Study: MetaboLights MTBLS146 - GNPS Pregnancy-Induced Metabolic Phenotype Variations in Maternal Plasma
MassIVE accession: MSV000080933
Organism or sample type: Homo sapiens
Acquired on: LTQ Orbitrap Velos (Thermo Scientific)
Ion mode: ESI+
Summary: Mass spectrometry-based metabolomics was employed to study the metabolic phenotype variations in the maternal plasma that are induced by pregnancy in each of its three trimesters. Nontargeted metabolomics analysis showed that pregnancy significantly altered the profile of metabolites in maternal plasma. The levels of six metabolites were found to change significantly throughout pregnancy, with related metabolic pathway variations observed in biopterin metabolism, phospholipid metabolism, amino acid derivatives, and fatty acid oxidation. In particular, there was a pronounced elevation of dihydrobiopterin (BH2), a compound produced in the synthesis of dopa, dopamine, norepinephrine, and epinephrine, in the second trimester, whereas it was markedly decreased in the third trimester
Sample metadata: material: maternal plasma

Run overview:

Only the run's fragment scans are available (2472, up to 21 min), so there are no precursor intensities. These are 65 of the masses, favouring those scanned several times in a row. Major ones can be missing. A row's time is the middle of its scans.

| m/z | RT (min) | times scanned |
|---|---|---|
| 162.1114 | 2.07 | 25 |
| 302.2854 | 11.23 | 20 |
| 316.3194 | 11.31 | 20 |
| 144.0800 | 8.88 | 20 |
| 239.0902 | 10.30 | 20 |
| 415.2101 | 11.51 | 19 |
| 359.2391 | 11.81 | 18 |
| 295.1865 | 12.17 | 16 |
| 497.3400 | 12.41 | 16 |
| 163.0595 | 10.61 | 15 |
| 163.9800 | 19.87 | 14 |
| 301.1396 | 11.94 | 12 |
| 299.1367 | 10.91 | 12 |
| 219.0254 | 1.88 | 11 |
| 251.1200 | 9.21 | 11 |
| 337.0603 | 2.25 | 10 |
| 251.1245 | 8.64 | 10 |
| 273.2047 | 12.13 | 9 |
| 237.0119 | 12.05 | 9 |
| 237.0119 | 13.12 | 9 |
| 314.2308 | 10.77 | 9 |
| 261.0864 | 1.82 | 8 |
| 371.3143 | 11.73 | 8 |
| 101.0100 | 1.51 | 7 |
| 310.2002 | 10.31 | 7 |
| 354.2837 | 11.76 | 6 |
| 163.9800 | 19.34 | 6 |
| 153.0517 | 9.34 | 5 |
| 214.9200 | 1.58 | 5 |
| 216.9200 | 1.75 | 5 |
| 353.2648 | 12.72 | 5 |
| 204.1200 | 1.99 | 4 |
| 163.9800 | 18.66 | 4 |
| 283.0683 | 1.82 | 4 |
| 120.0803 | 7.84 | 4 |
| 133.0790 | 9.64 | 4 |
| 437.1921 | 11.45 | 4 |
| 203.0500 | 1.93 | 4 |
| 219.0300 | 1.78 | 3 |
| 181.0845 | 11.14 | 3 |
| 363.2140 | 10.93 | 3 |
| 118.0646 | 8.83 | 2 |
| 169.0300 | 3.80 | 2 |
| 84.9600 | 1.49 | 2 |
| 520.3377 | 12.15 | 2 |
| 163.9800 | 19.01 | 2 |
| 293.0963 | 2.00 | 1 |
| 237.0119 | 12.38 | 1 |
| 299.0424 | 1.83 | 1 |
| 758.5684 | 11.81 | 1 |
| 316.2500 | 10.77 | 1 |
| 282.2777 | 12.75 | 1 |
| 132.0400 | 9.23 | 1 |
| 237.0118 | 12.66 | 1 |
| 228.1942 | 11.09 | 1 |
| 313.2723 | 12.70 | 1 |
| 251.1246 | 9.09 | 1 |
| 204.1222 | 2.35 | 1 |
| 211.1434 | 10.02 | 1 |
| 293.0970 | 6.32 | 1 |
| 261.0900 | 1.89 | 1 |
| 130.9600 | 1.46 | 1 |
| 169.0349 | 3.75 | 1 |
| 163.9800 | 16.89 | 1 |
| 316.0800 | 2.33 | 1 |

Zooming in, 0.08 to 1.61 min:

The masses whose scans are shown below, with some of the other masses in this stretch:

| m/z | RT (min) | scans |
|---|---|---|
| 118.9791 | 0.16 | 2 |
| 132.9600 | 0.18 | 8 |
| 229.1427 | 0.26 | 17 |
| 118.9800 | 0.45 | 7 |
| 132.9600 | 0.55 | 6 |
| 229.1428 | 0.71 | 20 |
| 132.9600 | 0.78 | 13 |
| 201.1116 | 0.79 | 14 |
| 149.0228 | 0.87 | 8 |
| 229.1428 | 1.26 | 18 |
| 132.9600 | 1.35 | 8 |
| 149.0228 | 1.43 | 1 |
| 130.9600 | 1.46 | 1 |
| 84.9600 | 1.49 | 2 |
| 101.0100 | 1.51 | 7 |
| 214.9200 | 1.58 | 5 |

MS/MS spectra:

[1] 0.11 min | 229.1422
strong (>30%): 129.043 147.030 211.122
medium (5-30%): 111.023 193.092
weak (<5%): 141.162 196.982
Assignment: Composition C12H21O4+; not identified further. This scan alone may not settle the call. Much of the strong signal is not assigned to this ion.

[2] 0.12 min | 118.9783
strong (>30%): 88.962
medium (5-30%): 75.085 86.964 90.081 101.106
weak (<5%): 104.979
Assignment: Reads as inorganic or metal-containing ion. (p = 0.80)

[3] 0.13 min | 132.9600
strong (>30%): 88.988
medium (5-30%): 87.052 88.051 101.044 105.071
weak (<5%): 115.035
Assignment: Reads as inorganic or metal-containing ion. This scan alone may not settle the call. (p = 0.78)

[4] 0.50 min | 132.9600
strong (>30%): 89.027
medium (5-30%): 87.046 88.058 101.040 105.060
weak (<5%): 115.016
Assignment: Reads as inorganic or metal-containing ion. This scan alone may not settle the call. (p = 0.78)

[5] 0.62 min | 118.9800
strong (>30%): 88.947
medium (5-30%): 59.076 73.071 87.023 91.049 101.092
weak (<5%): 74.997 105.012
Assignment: Reads as inorganic or metal-containing ion. This scan alone may not settle the call. (p = 0.78)

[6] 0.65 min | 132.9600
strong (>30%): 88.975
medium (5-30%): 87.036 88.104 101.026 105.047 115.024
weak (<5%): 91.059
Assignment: Reads as inorganic or metal-containing ion. This scan alone may not settle the call. (p = 0.78)

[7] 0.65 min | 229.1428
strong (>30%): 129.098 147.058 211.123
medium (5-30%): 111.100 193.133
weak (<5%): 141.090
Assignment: Composition C12H21O4+; not identified further. This scan alone may not settle the call. Much of the strong signal is not assigned to this ion.

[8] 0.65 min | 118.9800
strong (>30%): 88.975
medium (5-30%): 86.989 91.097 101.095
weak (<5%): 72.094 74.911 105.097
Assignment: Reads as inorganic or metal-containing ion. This scan alone may not settle the call. (p = 0.78)

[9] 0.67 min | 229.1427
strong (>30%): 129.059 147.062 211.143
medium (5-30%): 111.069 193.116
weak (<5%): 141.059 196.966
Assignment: Best ion formula, uncertain: C12H21O4+. This scan alone may not settle the call. Much of the strong signal is not assigned to this ion.

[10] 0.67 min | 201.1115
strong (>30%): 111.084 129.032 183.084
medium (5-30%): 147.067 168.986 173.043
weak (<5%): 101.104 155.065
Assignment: Best ion formula, uncertain: C10H17O4+. This scan alone may not settle the call. Much of the strong signal is not assigned to this ion.

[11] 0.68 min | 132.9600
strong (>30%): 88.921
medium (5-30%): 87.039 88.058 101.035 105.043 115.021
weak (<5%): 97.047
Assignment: Reads as inorganic or metal-containing ion. This scan alone may not settle the call. (p = 0.78)

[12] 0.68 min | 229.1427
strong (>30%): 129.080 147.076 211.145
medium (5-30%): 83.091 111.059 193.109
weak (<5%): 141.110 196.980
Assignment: Best ion formula, uncertain: C12H21O4+. This scan alone may not settle the call. Much of the strong signal is not assigned to this ion.

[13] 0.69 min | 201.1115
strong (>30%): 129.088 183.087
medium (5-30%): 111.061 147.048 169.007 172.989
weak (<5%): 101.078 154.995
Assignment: Best ion formula, uncertain: C10H17O4+. This scan alone may not settle the call. Much of the strong signal is not assigned to this ion.

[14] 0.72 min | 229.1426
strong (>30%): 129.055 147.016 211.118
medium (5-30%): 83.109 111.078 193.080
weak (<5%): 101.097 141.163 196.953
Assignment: Best ion formula, uncertain: C12H21O4+. This scan alone may not settle the call. Much of the strong signal is not assigned to this ion.

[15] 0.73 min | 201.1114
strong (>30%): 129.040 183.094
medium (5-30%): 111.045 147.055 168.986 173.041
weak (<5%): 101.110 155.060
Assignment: Best ion formula, uncertain: C10H17O4+. This scan alone may not settle the call. Much of the strong signal is not assigned to this ion.

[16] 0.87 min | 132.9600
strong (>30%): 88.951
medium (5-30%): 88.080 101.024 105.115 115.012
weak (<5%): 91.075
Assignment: Reads as inorganic or metal-containing ion. This scan alone may not settle the call. (p = 0.78)

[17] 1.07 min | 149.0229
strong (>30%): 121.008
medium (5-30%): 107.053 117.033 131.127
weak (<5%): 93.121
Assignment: Best ion formula, uncertain: C8H5O3+. This scan alone may not settle the call. Much of the strong signal is not assigned to this ion.

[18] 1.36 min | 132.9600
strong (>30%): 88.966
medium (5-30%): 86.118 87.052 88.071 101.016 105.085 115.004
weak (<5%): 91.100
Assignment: Reads as inorganic or metal-containing ion. This scan alone may not settle the call. (p = 0.78)

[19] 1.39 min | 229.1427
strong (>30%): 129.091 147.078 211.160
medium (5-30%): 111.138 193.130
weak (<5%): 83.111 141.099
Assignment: Best ion formula, uncertain: C12H21O4+. This scan alone may not settle the call. Much of the strong signal is not assigned to this ion.

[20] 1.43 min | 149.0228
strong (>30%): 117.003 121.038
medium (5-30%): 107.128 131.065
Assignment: Best ion formula, uncertain: C8H5O3+. This scan alone may not settle the call. Much of the strong signal is not assigned to this ion.

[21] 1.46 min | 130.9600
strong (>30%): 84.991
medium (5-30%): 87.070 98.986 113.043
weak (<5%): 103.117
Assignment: Reads as inorganic or metal-containing ion. This scan alone may not settle the call. (p = 0.78)

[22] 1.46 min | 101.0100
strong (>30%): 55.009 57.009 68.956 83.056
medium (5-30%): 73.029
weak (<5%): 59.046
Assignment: Reads as inorganic or metal-containing ion. This scan alone may not settle the call. (p = 0.78)

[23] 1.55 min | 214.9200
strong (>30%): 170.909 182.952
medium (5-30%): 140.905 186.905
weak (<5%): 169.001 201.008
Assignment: Reads as inorganic or metal-containing ion. This scan alone may not settle the call. (p = 0.78)

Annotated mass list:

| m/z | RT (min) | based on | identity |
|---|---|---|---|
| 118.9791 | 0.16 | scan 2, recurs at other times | probably an inorganic or metal-containing ion (perhaps background, or a peak's tail) |
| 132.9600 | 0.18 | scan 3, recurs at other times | probably an inorganic or metal-containing ion (perhaps background, or a peak's tail) |
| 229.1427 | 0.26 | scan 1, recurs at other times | probably C12H21O4+ (the spectrum may be mixed) (perhaps background, or a peak's tail) |
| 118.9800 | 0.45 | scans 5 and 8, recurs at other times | probably an inorganic or metal-containing ion (perhaps background, or a peak's tail) |
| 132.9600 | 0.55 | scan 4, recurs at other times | probably an inorganic or metal-containing ion (perhaps background, or a peak's tail) |
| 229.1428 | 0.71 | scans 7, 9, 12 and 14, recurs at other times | probably C12H21O4+ (the spectrum may be mixed) (perhaps background, or a peak's tail) |
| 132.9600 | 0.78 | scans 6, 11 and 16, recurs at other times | probably an inorganic or metal-containing ion (perhaps background, or a peak's tail) |
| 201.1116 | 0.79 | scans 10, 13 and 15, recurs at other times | tentatively C10H17O4+ (the spectrum may be mixed) (perhaps background, or a peak's tail) |
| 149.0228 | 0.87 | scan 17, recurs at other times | tentatively C8H5O3+ (the spectrum may be mixed) (perhaps background, or a peak's tail) |
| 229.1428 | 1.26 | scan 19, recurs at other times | tentatively C12H21O4+ (the spectrum may be mixed) (perhaps background, or a peak's tail) |
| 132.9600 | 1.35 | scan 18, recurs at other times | probably an inorganic or metal-containing ion (perhaps background, or a peak's tail) |
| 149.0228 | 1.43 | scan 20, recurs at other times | tentatively C8H5O3+ (the spectrum may be mixed) (perhaps background, or a peak's tail) |
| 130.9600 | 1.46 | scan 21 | probably an inorganic or metal-containing ion |
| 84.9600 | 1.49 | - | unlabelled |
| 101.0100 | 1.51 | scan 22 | probably an inorganic or metal-containing ion |
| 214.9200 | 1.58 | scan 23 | probably an inorganic or metal-containing ion |